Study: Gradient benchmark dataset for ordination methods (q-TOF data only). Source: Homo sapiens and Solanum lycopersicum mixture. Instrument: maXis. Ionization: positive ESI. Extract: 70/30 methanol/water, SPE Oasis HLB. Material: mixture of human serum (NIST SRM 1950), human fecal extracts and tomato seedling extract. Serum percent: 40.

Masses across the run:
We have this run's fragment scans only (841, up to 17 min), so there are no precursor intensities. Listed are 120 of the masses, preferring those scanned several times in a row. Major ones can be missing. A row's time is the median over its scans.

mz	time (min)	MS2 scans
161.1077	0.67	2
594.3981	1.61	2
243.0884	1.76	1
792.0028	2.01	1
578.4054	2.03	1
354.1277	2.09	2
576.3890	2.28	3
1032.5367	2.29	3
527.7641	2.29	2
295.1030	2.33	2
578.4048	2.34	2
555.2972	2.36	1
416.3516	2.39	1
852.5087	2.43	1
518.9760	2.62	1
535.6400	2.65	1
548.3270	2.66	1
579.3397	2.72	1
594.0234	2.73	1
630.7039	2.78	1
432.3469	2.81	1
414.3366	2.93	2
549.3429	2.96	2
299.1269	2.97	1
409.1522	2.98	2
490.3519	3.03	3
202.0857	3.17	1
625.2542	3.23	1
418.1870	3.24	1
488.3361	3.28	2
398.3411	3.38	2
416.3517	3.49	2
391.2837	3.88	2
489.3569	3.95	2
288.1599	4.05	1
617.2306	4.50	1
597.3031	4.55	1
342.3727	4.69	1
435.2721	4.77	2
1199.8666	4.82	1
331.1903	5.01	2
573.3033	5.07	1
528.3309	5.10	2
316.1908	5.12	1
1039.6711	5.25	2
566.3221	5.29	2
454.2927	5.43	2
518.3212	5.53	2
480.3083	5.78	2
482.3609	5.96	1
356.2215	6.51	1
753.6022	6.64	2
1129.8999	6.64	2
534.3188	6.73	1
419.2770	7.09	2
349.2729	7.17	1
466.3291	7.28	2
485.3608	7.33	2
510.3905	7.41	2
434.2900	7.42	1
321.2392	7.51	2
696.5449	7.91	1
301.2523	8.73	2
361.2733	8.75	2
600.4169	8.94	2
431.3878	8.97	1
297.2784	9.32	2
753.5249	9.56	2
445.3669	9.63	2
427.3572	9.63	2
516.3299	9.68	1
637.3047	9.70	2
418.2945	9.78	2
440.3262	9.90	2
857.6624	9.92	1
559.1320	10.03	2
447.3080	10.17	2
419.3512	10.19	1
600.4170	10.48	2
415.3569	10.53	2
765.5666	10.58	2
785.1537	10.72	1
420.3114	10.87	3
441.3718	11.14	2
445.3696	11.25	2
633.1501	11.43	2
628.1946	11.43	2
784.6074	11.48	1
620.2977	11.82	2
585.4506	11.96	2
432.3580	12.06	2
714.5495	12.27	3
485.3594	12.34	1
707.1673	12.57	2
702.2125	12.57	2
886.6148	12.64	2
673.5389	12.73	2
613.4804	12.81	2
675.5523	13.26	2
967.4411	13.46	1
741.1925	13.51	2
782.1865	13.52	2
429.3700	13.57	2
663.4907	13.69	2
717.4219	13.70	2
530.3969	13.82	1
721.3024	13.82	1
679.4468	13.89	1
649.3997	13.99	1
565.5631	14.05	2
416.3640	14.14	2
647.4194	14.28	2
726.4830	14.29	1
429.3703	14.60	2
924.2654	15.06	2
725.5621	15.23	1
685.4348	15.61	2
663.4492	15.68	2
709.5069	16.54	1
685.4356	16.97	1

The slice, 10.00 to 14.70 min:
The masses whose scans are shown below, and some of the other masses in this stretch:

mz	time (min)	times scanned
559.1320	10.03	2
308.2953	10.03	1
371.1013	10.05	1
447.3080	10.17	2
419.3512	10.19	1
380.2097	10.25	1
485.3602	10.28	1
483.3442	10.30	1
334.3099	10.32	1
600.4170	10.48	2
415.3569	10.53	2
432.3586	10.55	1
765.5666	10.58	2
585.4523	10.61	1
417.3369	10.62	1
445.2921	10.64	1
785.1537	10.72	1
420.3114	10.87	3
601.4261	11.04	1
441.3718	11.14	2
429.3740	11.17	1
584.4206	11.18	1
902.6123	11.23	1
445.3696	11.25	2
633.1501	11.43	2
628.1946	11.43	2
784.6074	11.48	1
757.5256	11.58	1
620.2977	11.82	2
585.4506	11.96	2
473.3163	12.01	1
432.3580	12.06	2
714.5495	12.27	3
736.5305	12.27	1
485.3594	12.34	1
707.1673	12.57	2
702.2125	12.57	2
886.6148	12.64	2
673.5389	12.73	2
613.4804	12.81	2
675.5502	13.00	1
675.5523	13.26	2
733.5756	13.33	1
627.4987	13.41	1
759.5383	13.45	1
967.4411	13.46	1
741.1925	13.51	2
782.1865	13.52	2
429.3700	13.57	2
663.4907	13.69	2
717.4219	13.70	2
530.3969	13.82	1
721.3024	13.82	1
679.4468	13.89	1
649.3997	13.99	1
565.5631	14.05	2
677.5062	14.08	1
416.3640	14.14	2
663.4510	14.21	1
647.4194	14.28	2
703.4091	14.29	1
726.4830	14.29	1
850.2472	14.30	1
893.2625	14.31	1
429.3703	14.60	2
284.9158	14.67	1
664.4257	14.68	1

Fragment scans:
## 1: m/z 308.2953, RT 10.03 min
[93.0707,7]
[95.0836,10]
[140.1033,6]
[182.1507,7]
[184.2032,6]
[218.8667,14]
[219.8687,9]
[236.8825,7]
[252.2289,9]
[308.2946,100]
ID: The ion is C20H38NO+. This scan alone may not settle the call.

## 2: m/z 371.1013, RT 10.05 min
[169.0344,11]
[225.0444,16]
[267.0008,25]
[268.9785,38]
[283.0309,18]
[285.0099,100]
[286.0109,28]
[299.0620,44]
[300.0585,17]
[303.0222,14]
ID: Likely siloxane background ion.

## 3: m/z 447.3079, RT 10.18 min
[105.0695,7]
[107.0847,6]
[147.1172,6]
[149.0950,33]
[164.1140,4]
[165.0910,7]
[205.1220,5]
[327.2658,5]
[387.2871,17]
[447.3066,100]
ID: Tentative composition C25H44NaO5+.
Annotated peaks: m/z 105.0695 C8H9+; m/z 107.0847 C8H11+; m/z 147.1172 C11H15+; m/z 149.0950 C10H13O+; m/z 165.0910 C10H13O2+; m/z 205.1220 C13H17O2+; m/z 447.3066 C25H44NaO5+ precursor

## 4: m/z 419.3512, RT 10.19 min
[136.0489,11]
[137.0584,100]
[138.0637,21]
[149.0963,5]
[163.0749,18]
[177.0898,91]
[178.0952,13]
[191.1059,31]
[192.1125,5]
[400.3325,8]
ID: Tentatively Cc1cc(O)cc2c1OC(C)(CCCC(C)CCCC(C)CCCC(C)CO)CC2 or a related isomer (C27H46O3, [M+H]+). Likely class: Prenol lipids.
Structure candidates for C27H46O3 [M+H]+, most likely first: Cc1cc(O)cc2c1OC(C)(CCCC(C)CCCC(C)CCCC(C)CO)CC2 0.30; not listed 0.70
Annotated peaks: m/z 137.0584 C8H9O2+; m/z 149.0963 C10H13O+; m/z 163.0749 C10H11O2+; m/z 177.0898 C11H13O2+; m/z 191.1059 C12H15O2+

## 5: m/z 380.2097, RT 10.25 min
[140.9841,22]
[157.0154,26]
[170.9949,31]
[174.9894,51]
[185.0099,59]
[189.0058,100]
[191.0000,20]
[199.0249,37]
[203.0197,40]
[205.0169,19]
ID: Likely metal adduct ion.

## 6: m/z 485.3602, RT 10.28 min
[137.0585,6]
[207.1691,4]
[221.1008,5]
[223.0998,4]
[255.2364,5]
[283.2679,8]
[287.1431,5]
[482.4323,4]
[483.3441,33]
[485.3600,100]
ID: Formula: undetermined. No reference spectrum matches.

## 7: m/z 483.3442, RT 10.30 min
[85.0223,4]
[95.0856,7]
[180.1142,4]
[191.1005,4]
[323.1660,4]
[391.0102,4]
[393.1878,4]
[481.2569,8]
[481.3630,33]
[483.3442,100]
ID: Tentative composition C29H48NaO4+. This ion alone may not settle the call.

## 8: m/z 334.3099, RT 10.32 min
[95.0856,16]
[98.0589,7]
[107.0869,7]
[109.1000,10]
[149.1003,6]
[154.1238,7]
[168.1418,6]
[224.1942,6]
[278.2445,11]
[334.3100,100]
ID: The ion is C22H40NO+.

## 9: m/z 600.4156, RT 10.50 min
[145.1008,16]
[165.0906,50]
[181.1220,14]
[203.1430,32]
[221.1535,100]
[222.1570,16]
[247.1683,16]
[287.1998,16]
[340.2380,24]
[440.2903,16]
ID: Fragments with one fitting formula: 145.1008 C11H13+. Formula: undetermined. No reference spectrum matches.

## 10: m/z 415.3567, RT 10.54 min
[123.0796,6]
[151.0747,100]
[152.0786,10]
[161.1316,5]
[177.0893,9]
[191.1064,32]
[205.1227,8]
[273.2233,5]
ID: Likely formula C28H46O2 ([M+H]+, ion C28H47O2+). Likely class: Prenol lipids.
Structure candidates for C28H46O2 [M+H]+, most likely first: CC(C)=CCCC(C)CCCC(C)CCCC1(C)CCc2cc(O)c(C)c(C)c2O1 0.15; CC(C)=CCCC(C)CCCC(C)CCCC1(C)CCc2c(C)c(O)cc(C)c2O1 0.13; not listed 0.72
Annotated peaks: m/z 123.0796 C8H11O+; m/z 151.0747 C9H11O2+; m/z 161.1316 C12H17+; m/z 177.0893 C11H13O2+; m/z 191.1064 C12H15O2+

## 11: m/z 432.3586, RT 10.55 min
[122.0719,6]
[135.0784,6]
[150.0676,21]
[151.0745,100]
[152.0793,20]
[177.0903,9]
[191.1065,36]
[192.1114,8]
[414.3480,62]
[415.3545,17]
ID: Neutral losses: H2O to 414.3480. Formula candidates: C26H46N3O2+, score 0.88; C24H51NO3P+, score 0.10. The first would be C26H45N3O2 as [M+H]+. Under C26H46N3O2+: assigned ions: 414.3480 C26H44N3O+, 191.1065 C12H15O2+, 177.0903 C11H13O2+, 151.0745 C9H11O2+. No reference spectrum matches.

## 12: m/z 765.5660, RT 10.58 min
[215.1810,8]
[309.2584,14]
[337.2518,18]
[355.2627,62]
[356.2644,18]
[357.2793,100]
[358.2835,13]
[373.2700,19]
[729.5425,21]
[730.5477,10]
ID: Tentative composition C48H77O7+.

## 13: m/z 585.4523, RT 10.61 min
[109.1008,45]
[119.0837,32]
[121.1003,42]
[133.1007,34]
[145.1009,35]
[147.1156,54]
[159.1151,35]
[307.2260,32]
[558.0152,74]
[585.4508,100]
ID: Tentative composition C37H61O5+.

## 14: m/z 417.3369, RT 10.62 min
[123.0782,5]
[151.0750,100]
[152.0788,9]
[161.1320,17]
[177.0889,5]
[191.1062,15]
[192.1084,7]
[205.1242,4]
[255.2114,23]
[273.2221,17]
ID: Tentative composition C27H45O3+. This spectrum alone may not be enough to confirm it.
Annotated peaks: m/z 151.0750 C9H11O2+; m/z 161.1320 C12H17+; m/z 191.1062 C12H15O2+

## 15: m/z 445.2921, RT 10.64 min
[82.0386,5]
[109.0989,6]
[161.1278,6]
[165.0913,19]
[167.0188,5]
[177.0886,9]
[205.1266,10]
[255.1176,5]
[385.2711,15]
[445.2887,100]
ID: Neutral losses: C2H4O2 to 385.2711. Fragments with one fitting formula: 161.1278 C7H17N2O2+. Formula: undetermined. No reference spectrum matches.

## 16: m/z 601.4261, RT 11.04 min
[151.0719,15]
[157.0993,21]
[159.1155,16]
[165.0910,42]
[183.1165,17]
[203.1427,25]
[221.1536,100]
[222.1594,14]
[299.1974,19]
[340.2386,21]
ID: Tentative composition C40H57O4+. Likely class: Prenol lipids.
Annotated peaks: m/z 159.1155 C12H15+; m/z 165.0910 C10H13O2+; m/z 183.1165 C14H15+; m/z 203.1427 C14H19O+; m/z 221.1536 C14H21O2+; m/z 340.2386 C23H32O2+•

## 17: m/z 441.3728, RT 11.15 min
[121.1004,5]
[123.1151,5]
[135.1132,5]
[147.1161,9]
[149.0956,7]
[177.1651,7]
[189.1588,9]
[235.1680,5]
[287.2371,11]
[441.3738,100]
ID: Fragments with one fitting formula: 149.0956 C10H13O+, 147.1161 C11H15+, 121.1004 C9H13+. Formula: undetermined. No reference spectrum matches.

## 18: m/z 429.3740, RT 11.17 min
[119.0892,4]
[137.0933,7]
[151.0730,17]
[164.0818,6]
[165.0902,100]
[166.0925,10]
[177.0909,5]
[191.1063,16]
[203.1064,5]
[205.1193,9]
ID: Likely formula C29H48O2 ([M+H]+, ion C29H49O2+). Likely class: Prenol lipids.
Structure candidates for C29H48O2 [M+H]+, most likely first: Cc1c(C)c2c(c(C)c1O)CCC(C)(C=CCC(C)CCCC(C)CCCC(C)C)O2 0.19; Cc1c(C)c2c(c(C)c1O)CCC(C)(CCCC(C)CCCC(C)CCC1CC1C)O2 0.05; C=C(C)C(CCC(C)CCCC(C)C)CCC1(C)CCc2c(C)c(O)c(C)c(C)c2O1 0.04; CCCCCCCCCCCCCC=CCC1(C)CCc2c(C)c(O)c(C)c(C)c2O1 0.03; not listed 0.69
Annotated peaks: m/z 165.0902 C10H13O2+; m/z 177.0909 C11H13O2+; m/z 191.1063 C12H15O2+; m/z 203.1064 C13H15O2+

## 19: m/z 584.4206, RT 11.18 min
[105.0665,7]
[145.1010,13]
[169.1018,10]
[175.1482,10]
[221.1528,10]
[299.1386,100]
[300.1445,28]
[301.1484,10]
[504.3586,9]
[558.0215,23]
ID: Fragments with one fitting formula: 145.1010 C11H13+. Formula: undetermined. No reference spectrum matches.

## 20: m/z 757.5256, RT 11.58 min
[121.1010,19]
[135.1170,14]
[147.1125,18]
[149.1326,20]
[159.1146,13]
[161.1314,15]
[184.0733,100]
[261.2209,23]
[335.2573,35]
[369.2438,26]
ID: Fragments with one fitting formula: 161.1314 C12H17+, 149.1326 C11H17+, 147.1125 C6H15N2O2+, 135.1170 C10H15+, 121.1010 C9H13+. Formula: undetermined. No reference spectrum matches.

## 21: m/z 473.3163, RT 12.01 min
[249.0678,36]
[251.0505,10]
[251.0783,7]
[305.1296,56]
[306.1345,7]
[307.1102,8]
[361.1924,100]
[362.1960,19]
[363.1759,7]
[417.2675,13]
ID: Likely formula C29H45O3P ([M+H]+, ion C29H46O3P+).
Structure candidates for C29H45O3P [M+H]+, most likely first: bis(2,4-ditert-butylphenyl) methyl phosphite, COP(Oc1ccc(C(C)(C)C)cc1C(C)(C)C)Oc1ccc(C(C)(C)C)cc1C(C)(C)C 0.29; CC(C)(C)c1ccc(OP(C)(=O)Oc2ccc(C(C)(C)C)cc2C(C)(C)C)c(C(C)(C)C)c1 0.09; Cc1cc(C(C)(C)C)c(OP(O)Oc2ccc(C(C)(C)C)cc2C(C)(C)C)c(C(C)(C)C)c1 0.04; not listed 0.58
Annotated peaks: m/z 305.1296 C17H22O3P+ loss of C12H24; m/z 361.1924 C21H30O3P+ loss of C8H16

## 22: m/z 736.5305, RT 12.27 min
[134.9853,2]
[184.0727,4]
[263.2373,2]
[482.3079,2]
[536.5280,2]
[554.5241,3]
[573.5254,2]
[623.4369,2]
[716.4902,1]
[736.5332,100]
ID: [M+H]+ of PC O-34:6, C42H74NO7P (rule-based lipid annotation).
Annotated peaks: m/z 184.0727 C5H15NO4P+; m/z 573.5254 C41H67N+•; m/z 736.5332 C42H75NO7P+ precursor

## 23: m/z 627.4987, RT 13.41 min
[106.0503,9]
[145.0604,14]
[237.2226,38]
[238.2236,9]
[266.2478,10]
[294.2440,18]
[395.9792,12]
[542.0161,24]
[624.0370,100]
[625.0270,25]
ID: Fragments with one fitting formula: 145.0604 C5H9N2O3+. Formula: undetermined. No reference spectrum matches.

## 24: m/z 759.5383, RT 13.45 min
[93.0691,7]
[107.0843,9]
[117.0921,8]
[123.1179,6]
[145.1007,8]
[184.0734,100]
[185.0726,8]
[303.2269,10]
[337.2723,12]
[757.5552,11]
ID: Fragments with one fitting formula: 145.1007 C11H13+, 107.0843 C8H11+, 93.0691 C7H9+. Formula: undetermined. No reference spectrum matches.

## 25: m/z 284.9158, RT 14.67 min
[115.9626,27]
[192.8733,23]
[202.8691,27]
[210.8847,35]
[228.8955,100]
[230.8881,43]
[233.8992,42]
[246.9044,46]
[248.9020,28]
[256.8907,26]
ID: Likely inorganic or metal-containing ion.

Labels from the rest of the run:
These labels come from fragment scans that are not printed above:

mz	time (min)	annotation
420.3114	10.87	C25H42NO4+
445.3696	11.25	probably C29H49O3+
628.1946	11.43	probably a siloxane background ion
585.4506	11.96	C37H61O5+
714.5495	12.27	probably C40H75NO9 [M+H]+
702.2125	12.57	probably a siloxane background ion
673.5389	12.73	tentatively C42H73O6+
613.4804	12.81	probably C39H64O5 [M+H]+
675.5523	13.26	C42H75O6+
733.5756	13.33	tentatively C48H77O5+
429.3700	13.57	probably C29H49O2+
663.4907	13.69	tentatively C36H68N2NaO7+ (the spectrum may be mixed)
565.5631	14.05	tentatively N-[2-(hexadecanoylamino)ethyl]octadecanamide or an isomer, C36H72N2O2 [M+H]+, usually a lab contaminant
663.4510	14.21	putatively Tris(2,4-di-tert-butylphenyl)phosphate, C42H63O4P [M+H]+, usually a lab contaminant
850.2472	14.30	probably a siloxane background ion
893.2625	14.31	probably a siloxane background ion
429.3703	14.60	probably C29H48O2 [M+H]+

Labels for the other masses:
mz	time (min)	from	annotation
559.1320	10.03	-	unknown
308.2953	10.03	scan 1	probably C20H38NO+
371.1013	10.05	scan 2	probably a siloxane background ion
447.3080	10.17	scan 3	tentatively C25H44NaO5+
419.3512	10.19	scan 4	tentatively Cc1cc(O)cc2c1OC(C)(CCCC(C)CCCC(C)CCCC(C)CO)CC2 or an isomer, C27H46O3 [M+H]+
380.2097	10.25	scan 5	probably a metal adduct ion
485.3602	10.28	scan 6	unknown
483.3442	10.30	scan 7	tentatively C29H48NaO4+
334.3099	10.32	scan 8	probably C22H40NO+
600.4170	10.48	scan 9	unknown
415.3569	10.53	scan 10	probably C28H46O2 [M+H]+
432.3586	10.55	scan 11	unknown
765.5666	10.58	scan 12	tentatively C48H77O7+
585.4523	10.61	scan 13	tentatively C37H61O5+
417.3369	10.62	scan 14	tentatively C27H45O3+
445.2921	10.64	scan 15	unknown
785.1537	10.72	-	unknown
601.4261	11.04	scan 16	tentatively C40H57O4+
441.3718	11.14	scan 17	unknown
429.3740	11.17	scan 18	probably C29H48O2 [M+H]+
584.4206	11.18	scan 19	unknown
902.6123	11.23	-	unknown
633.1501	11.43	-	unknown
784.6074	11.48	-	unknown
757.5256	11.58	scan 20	unknown
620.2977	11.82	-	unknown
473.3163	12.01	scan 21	probably C29H45O3P [M+H]+
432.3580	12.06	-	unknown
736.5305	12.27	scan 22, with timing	PC O-34:6, C42H74NO7P [M+H]+, though it may just be [M+Na]+ of the molecule that gives 714.5495 (C40H75NO9)
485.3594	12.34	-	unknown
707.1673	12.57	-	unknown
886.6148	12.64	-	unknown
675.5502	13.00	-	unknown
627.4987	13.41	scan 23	unknown
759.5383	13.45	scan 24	unknown
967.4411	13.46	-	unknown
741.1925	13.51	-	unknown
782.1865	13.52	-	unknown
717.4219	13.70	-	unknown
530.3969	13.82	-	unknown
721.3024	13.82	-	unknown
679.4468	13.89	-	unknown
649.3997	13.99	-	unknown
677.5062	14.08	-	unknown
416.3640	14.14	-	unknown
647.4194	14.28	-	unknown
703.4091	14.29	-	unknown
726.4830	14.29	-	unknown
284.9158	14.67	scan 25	probably an inorganic or metal-containing ion
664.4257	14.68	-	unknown